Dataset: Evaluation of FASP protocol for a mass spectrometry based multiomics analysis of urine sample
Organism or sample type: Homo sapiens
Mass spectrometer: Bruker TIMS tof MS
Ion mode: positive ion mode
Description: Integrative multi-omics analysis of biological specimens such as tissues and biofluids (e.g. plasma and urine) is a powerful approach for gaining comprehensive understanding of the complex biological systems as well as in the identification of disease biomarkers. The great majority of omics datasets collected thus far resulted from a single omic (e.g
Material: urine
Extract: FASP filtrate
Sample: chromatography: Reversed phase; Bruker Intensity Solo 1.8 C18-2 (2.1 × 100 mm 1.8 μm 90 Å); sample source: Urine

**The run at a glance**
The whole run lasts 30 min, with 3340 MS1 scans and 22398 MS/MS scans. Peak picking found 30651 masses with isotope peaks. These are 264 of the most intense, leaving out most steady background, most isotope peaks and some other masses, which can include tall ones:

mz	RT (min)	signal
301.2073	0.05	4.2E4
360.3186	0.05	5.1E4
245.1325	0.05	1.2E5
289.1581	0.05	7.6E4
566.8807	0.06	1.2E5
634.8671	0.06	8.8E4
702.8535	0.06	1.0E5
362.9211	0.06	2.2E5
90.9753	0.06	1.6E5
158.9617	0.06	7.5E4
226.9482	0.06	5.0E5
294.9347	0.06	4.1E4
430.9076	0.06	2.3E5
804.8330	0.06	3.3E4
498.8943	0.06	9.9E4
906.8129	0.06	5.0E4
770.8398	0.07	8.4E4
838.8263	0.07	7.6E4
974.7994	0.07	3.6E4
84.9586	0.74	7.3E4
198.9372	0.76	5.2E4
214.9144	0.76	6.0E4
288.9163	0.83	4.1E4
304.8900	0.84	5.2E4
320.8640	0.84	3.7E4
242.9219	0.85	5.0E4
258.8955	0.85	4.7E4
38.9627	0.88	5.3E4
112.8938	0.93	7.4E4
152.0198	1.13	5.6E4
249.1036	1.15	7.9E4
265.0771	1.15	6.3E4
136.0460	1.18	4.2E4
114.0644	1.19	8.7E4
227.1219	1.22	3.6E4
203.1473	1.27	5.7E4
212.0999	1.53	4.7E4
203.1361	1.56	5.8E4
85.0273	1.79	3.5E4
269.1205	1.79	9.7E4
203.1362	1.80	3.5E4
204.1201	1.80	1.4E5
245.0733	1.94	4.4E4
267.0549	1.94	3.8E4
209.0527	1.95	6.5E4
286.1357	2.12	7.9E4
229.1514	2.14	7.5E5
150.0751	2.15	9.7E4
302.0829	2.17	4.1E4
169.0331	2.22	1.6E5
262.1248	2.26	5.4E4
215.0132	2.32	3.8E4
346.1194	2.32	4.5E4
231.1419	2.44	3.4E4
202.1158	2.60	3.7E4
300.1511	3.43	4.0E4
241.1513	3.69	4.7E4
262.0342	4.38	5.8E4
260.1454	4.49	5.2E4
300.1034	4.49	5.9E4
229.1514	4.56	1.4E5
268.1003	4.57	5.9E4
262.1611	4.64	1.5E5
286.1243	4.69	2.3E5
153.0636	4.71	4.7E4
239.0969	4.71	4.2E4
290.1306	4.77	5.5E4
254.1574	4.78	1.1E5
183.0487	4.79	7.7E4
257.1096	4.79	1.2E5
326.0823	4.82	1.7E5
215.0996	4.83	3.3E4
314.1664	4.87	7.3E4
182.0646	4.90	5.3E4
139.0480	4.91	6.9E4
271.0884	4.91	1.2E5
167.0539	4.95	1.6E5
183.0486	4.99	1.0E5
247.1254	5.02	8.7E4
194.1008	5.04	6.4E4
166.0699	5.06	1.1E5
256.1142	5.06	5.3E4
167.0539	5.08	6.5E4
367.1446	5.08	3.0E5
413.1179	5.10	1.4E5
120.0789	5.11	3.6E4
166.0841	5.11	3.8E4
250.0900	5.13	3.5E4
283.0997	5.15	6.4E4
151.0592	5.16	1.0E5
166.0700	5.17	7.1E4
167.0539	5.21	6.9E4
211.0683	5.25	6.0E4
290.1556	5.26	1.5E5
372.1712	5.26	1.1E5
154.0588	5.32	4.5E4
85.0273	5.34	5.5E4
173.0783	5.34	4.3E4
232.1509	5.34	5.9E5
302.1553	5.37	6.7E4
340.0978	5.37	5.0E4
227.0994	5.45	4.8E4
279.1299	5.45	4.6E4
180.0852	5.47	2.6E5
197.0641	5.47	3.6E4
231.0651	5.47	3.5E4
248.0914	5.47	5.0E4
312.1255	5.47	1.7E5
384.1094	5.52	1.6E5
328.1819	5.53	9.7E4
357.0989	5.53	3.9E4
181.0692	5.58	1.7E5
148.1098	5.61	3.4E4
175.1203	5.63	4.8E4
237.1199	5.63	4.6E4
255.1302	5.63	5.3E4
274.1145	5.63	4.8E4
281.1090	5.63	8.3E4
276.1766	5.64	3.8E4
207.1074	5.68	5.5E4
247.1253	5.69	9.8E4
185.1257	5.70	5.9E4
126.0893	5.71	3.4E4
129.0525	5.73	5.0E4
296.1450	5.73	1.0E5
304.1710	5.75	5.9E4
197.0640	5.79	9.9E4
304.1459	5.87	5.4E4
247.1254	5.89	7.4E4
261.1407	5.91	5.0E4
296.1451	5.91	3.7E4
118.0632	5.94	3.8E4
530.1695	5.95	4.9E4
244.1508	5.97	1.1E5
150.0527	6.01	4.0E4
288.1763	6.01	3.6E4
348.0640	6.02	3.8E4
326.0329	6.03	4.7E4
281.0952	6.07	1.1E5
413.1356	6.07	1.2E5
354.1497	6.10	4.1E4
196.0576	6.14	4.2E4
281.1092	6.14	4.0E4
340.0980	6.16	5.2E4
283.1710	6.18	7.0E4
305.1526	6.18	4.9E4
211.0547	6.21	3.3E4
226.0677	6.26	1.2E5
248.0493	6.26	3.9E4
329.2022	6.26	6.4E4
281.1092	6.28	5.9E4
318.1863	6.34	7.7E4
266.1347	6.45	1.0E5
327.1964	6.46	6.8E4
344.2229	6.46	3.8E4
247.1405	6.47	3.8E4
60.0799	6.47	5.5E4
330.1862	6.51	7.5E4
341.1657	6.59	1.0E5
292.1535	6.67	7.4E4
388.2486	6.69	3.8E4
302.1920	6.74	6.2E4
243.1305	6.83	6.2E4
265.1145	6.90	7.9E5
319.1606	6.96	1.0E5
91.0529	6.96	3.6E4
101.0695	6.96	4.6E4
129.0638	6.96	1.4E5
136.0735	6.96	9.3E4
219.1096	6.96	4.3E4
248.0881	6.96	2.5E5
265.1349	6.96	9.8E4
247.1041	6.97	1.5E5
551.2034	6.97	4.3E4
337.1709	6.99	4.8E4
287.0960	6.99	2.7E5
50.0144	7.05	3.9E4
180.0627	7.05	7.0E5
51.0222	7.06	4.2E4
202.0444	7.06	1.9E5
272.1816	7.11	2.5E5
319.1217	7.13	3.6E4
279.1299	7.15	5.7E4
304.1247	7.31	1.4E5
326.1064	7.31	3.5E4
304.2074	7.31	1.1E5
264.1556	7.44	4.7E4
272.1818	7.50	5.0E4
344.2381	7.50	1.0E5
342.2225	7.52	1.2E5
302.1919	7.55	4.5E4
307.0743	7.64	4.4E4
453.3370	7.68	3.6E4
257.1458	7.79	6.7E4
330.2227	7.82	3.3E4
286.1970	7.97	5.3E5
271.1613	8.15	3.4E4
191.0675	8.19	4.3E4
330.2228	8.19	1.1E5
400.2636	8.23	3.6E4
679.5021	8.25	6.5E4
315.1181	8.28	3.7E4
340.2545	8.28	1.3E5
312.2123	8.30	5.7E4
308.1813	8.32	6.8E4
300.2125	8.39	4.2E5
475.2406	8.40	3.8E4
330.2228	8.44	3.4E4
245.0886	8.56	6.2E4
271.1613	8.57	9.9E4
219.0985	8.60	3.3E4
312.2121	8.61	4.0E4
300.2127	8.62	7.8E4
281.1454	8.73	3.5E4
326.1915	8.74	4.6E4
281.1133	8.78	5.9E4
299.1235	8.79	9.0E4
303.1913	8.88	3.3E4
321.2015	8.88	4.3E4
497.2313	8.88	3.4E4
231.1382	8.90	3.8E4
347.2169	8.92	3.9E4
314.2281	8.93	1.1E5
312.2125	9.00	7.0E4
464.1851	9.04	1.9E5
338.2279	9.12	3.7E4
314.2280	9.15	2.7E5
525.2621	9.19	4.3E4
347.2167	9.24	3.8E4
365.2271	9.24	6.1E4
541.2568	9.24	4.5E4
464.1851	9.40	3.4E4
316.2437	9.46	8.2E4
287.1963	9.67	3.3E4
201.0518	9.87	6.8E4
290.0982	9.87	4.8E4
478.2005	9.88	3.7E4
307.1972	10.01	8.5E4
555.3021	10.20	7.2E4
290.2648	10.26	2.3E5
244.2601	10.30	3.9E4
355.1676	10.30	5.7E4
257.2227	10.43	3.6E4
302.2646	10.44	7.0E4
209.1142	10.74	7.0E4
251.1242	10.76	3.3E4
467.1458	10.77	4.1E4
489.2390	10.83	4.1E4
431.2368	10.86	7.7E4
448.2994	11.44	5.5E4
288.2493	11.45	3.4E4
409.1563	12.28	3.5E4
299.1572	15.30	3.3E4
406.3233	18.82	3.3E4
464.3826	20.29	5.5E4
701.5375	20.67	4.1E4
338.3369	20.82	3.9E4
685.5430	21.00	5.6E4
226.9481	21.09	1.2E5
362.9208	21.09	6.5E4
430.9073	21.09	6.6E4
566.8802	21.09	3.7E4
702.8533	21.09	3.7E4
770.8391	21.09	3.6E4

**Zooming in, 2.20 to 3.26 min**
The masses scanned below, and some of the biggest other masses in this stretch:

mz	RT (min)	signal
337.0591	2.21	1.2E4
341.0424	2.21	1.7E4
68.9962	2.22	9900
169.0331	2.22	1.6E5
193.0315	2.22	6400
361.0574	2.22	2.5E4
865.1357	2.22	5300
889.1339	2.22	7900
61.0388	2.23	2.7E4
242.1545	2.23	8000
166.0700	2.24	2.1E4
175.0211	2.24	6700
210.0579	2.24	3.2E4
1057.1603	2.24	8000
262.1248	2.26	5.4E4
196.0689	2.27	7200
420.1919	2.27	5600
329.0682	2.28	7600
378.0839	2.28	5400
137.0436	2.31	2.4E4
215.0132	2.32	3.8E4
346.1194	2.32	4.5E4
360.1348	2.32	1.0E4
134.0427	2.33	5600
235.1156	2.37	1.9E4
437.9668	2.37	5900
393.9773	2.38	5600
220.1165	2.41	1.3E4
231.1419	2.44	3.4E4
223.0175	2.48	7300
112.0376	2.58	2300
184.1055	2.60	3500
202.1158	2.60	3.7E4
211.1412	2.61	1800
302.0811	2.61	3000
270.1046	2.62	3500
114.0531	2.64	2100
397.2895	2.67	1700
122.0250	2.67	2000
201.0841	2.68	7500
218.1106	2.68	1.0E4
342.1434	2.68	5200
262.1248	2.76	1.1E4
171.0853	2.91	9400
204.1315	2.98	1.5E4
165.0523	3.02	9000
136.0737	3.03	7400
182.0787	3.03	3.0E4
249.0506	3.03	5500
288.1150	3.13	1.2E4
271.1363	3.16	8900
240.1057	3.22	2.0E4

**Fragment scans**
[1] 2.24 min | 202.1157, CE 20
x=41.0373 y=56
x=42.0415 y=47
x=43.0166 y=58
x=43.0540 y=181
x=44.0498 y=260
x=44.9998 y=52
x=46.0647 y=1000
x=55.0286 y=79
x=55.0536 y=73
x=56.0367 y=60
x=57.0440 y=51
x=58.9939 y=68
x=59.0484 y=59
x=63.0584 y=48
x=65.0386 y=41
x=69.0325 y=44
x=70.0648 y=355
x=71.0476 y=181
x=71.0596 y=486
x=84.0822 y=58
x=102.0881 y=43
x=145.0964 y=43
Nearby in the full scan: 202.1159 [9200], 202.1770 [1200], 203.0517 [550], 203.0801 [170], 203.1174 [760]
Tentatively 2-Oxo-5-(3,3-dimethylguanidine-1-yl)pentanoic acid, CN(C)C(N)=NCCCC(=O)C(=O)O (C8H15N3O3, [M+H]+). Likely class: Carboxylic acids and derivatives.
Structure candidates for C8H15N3O3 [M+H]+, most likely first:
2-Oxo-5-(3,3-dimethylguanidine-1-yl)pentanoic acid, CN(C)C(N)=NCCCC(=O)C(=O)O 0.65
CN(C)NC=NCCCC(=O)C(=O)O 0.05
other 0.30

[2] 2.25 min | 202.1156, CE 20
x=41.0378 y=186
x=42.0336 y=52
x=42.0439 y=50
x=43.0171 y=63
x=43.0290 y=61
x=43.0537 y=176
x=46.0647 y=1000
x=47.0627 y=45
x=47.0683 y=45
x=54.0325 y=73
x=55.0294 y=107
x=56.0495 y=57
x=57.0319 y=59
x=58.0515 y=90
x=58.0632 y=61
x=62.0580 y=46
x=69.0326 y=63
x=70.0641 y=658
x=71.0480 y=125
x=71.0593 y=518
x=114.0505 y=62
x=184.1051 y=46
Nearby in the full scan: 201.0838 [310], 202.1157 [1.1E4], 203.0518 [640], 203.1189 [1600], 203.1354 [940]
Tentatively 2-Oxo-5-(3,3-dimethylguanidine-1-yl)pentanoic acid, CN(C)C(N)=NCCCC(=O)C(=O)O (C8H15N3O3, [M+H]+). Likely class: Carboxylic acids and derivatives.
Structure candidates for C8H15N3O3 [M+H]+, most likely first:
2-Oxo-5-(3,3-dimethylguanidine-1-yl)pentanoic acid, CN(C)C(N)=NCCCC(=O)C(=O)O 0.65
CN(C)NC=NCCCC(=O)C(=O)O 0.05
other 0.30

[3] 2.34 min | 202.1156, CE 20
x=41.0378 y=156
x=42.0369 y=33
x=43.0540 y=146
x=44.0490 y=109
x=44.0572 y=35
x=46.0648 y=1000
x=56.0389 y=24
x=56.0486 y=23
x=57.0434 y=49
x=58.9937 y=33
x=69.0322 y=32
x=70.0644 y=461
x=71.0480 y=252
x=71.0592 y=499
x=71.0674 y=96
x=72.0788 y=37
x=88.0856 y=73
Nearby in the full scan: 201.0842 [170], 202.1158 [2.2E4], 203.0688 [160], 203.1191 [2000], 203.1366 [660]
Tentatively 2-Oxo-5-(3,3-dimethylguanidine-1-yl)pentanoic acid, CN(C)C(N)=NCCCC(=O)C(=O)O (C8H15N3O3, [M+H]+). Likely class: Carboxylic acids and derivatives.
Structure candidates for C8H15N3O3 [M+H]+, most likely first:
2-Oxo-5-(3,3-dimethylguanidine-1-yl)pentanoic acid, CN(C)C(N)=NCCCC(=O)C(=O)O 0.66
CN(C)NC=NCCCC(=O)C(=O)O 0.05
other 0.29

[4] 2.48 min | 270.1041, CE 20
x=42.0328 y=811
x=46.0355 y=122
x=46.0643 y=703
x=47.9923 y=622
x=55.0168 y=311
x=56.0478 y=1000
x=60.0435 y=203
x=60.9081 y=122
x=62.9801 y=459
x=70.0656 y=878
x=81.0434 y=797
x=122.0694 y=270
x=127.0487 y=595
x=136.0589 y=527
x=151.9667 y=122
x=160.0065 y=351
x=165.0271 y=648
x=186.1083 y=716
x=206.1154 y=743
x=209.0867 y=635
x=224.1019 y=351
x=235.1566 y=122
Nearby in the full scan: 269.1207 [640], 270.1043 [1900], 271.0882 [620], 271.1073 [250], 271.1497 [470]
The ion is C9H17N3NaO5+. Another ion of the same compound would help confirm this.

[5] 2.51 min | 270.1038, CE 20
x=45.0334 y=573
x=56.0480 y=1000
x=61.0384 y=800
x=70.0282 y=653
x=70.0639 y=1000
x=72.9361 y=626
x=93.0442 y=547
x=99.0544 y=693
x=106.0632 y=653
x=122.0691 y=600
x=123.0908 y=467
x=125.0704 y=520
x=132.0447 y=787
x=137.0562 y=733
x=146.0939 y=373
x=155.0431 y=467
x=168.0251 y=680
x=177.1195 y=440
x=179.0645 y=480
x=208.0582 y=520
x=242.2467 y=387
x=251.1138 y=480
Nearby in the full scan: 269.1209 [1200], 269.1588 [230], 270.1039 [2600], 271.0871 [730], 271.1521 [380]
The ion is C9H17N3NaO5+. Another ion of the same compound would help confirm this.

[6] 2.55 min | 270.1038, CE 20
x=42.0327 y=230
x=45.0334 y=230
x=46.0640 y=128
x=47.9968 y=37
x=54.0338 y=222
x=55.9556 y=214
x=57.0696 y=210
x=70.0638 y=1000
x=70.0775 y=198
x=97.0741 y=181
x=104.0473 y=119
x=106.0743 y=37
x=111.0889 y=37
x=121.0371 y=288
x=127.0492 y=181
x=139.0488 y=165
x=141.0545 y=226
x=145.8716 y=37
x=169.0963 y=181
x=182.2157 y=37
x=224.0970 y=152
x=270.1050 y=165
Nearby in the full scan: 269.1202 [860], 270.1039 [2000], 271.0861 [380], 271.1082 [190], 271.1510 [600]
The ion is C9H17N3NaO5+. Another ion of the same compound would help confirm this.

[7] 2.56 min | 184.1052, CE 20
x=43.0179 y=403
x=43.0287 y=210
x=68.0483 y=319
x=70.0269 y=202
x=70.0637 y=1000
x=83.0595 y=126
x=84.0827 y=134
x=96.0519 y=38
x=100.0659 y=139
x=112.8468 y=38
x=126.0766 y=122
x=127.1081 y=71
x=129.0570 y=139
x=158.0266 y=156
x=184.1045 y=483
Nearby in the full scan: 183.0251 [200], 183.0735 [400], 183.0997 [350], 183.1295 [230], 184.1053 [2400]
Ion formula probably C8H14N3O2+. Another ion of the same compound would help confirm this.

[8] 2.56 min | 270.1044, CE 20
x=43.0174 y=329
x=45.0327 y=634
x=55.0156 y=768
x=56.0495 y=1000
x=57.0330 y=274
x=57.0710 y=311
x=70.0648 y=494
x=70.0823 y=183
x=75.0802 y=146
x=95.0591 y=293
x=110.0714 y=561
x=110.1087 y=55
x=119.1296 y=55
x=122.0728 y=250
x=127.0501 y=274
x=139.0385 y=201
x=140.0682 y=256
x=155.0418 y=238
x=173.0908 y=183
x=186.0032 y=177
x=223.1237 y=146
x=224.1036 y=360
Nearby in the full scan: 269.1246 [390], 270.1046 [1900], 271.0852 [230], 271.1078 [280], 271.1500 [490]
Ion formula probably C9H17N3NaO5+. Another ion of the same compound would help confirm this.

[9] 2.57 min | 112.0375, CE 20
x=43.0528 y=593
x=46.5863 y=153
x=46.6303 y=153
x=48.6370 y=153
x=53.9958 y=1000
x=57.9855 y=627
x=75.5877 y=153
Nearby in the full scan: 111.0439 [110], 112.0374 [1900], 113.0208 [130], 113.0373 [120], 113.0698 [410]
The ion is C5H6NO2+. A better scan would help confirm this. Much of the strong signal is not assigned to this ion.

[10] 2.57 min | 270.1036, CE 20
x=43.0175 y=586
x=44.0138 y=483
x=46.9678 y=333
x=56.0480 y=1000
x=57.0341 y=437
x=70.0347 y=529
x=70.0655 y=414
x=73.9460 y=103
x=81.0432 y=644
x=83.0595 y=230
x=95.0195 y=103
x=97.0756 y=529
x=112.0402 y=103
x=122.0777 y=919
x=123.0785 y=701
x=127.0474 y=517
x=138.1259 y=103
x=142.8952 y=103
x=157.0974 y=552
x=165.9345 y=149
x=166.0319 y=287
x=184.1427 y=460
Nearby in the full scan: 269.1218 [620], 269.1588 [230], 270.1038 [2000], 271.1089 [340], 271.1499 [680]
The ion is C9H17N3NaO5+. Another ion of the same compound would help confirm this.

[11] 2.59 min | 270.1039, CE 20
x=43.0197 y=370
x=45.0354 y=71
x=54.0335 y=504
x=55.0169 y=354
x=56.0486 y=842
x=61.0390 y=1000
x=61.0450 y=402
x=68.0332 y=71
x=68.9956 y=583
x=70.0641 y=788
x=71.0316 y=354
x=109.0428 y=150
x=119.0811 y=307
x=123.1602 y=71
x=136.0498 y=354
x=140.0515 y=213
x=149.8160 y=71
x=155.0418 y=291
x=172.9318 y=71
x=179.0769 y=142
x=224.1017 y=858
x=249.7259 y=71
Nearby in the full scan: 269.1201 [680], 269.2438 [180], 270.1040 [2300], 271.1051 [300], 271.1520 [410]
The ion is C9H17N3NaO5+. Another ion of the same compound would help confirm this.

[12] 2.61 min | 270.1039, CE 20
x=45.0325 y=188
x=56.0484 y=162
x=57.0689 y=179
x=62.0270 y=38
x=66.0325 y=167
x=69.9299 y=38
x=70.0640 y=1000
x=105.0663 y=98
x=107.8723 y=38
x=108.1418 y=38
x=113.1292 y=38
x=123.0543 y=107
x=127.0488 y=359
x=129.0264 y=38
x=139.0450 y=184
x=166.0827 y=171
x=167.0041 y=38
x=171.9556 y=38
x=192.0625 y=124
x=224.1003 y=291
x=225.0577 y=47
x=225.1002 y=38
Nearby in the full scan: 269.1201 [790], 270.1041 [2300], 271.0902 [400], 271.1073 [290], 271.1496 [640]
The ion is C9H17N3NaO5+. Another ion of the same compound would help confirm this.

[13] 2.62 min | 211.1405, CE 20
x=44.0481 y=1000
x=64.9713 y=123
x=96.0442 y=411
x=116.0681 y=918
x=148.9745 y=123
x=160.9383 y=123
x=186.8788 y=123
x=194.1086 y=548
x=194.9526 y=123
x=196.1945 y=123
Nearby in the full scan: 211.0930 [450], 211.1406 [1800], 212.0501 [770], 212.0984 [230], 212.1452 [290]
[M+H]+ of C11H18N2O2; a weak lead is Cyclo(proline-leucine), CC(C)CC1NC(=O)C2CCCN2C1=O or something close to it. A better scan would help confirm this.

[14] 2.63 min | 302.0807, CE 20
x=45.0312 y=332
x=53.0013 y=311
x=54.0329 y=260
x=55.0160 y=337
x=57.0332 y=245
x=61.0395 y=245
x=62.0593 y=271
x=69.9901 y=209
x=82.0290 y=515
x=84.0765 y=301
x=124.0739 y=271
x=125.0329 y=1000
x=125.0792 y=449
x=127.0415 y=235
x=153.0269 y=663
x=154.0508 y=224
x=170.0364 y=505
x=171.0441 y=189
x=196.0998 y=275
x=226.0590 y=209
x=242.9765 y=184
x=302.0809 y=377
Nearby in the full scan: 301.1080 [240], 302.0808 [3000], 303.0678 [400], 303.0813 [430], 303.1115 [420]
Low-mass fragments fit 82.0290 C4H4NO+, 62.0593 C2H8NO+, 57.0332 C3H5O+, 55.0160 C3H3O+, 54.0329 C3H4N+. Formula: undetermined. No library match.

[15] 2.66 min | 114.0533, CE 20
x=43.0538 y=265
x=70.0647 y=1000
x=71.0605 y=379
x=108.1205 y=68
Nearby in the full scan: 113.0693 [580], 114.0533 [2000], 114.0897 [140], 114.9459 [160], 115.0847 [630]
Mass differences fit CO2 to 70.0647. Ion formula probably C5H8NO2+.
Structure candidates for C5H7NO2 [M+H]+, most likely first:
3,4-Dihydro-2H-pyrrole-5-carboxylic acid, O=C(O)C1=NCCC1 0.14
other 0.86

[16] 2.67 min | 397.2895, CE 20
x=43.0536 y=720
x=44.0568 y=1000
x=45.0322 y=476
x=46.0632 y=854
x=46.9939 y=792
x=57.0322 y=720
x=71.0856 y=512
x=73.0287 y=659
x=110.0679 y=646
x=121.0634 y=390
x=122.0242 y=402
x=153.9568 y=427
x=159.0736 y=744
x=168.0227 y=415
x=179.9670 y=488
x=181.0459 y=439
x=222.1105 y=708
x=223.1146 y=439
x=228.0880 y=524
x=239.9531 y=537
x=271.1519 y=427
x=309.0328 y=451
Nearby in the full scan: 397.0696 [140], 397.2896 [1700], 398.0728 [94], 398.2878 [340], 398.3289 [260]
Low-mass fragments fit 73.0287 C3H5O2+, 71.0856 C5H11+, 57.0322 C3H5O+, 46.0632 C2H8N+, 43.0536 C3H7+. Formula: undetermined. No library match.

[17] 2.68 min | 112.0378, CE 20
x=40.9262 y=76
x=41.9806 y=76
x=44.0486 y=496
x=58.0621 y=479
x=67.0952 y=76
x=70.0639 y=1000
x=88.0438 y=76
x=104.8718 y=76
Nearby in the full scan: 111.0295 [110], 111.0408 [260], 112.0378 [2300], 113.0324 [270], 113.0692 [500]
The ion is C5H6NO2+. A better scan would help confirm this. Much of the strong signal is not assigned to this ion.

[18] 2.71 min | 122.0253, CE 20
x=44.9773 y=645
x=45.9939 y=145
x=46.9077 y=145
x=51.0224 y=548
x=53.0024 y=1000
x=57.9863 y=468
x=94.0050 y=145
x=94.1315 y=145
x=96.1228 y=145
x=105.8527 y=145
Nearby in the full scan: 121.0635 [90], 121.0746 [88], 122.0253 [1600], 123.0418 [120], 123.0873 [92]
The ion is C3H8NO2S+. A better scan would help confirm this.

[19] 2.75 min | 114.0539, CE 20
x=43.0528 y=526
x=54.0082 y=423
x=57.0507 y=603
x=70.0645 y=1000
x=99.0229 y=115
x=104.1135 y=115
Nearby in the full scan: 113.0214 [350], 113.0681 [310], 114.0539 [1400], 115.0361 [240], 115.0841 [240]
The ion is C5H8NO2+.
Structure candidates for C5H7NO2 [M+H]+, most likely first:
3,4-Dihydro-2H-pyrrole-5-carboxylic acid, O=C(O)C1=NCCC1 0.20
other 0.80

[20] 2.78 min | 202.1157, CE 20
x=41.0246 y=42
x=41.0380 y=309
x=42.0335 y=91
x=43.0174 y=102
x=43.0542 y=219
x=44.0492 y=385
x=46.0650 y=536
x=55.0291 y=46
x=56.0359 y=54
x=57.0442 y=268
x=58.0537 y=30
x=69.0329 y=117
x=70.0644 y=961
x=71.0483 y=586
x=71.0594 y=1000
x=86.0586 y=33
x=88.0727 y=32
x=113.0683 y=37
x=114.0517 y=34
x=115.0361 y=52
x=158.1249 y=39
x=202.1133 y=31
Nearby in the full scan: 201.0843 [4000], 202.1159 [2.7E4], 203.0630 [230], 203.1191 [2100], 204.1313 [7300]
Ion C8H16N3O3+, likely [M+H]+ of C8H15N3O3; structure open. Likely class: Carboxylic acids and derivatives.
Structure candidates for C8H15N3O3 [M+H]+, most likely first:
2-Oxo-5-(3,3-dimethylguanidine-1-yl)pentanoic acid, CN(C)C(N)=NCCCC(=O)C(=O)O 0.35
5-(3,3'-dimethylguanidino)-2-oxopentanoate, CN=C(NC)NCCCC(=O)C(=O)O 0.26
CN(C)NC=NCCCC(=O)C(=O)O 0.05
other 0.34

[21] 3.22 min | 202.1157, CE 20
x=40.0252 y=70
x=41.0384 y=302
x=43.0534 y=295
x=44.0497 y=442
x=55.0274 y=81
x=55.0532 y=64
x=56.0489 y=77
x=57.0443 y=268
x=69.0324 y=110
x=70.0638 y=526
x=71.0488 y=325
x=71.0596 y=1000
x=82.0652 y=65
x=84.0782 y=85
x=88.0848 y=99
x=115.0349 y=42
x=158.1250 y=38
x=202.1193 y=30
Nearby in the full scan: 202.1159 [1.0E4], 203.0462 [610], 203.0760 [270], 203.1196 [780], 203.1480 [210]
Ion C8H16N3O3+, likely [M+H]+ of C8H15N3O3; structure open. Likely class: Carboxylic acids and derivatives.
Structure candidates for C8H15N3O3 [M+H]+, most likely first:
2-Oxo-5-(3,3-dimethylguanidine-1-yl)pentanoic acid, CN(C)C(N)=NCCCC(=O)C(=O)O 0.34
5-(3,3'-dimethylguanidino)-2-oxopentanoate, CN=C(NC)NCCCC(=O)C(=O)O 0.26
CN(C)NC=NCCCC(=O)C(=O)O 0.05
other 0.35

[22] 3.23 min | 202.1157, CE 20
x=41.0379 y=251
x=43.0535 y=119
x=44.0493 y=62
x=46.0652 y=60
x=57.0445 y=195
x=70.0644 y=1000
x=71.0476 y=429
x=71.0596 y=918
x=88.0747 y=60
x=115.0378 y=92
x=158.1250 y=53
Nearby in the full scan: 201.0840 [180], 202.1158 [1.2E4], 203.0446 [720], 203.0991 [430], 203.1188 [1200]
Ion C8H16N3O3+, likely [M+H]+ of C8H15N3O3; structure open. Likely class: Carboxylic acids and derivatives.
Structure candidates for C8H15N3O3 [M+H]+, most likely first:
2-Oxo-5-(3,3-dimethylguanidine-1-yl)pentanoic acid, CN(C)C(N)=NCCCC(=O)C(=O)O 0.35
5-(3,3'-dimethylguanidino)-2-oxopentanoate, CN=C(NC)NCCCC(=O)C(=O)O 0.26
CN(C)NC=NCCCC(=O)C(=O)O 0.05
other 0.34

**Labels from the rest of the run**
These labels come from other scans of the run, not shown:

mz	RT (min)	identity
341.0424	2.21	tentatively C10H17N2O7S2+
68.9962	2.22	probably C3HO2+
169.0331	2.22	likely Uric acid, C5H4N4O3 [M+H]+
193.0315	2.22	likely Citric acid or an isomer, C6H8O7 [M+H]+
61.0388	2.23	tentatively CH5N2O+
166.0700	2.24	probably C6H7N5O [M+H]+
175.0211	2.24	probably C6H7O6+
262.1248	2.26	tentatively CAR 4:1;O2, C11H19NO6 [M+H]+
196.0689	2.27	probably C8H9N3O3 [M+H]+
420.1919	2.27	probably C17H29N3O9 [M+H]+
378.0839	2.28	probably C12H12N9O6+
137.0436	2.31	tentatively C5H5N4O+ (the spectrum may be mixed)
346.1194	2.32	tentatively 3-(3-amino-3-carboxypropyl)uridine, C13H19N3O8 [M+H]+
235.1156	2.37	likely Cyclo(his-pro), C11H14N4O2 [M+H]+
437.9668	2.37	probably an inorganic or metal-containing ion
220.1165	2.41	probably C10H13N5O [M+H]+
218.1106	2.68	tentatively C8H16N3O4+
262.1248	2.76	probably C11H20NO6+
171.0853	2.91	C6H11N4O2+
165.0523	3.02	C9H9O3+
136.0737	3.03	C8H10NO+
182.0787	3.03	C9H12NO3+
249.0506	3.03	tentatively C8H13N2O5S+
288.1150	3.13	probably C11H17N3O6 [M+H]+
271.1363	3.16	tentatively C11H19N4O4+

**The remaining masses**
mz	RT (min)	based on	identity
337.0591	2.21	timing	probably [2M+H]+ of the molecule that gives 169.0331 (likely Uric acid)
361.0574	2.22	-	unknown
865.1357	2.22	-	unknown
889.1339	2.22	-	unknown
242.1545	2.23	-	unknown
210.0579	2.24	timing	probably [M+NH4]+ of the molecule that gives 193.0315 (likely Citric acid or an isomer)
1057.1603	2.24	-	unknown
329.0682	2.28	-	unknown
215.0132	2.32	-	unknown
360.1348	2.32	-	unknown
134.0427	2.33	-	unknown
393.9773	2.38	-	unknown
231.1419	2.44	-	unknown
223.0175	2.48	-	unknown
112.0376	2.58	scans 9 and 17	probably C5H6NO2+ (the spectrum may be mixed)
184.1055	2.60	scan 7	tentatively C8H14N3O2+
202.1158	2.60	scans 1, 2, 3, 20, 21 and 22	tentatively 2-Oxo-5-(3,3-dimethylguanidine-1-yl)pentanoic acid, C8H15N3O3 [M+H]+
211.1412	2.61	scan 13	tentatively Cyclo(proline-leucine) or an isomer, C11H18N2O2 [M+H]+
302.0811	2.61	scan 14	unknown
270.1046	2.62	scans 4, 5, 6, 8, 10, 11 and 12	probably C9H17N3NaO5+
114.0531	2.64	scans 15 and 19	tentatively C5H8NO2+
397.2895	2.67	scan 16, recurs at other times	unknown (perhaps background, or a peak's tail)
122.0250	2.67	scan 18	probably C3H8NO2S+
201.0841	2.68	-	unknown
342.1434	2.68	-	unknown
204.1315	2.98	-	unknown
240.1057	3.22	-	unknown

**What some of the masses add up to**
- At 2.22 min, 2 masses probably come from one molecule, likely Uric acid (C5H4N4O3): 169.0331 [M+H]+ and 337.0591 [2M+H]+.
- At 2.22 min, 2 masses probably come from one molecule, likely Citric acid or an isomer (C6H8O7): 193.0315 [M+H]+ and 210.0579 [M+NH4]+.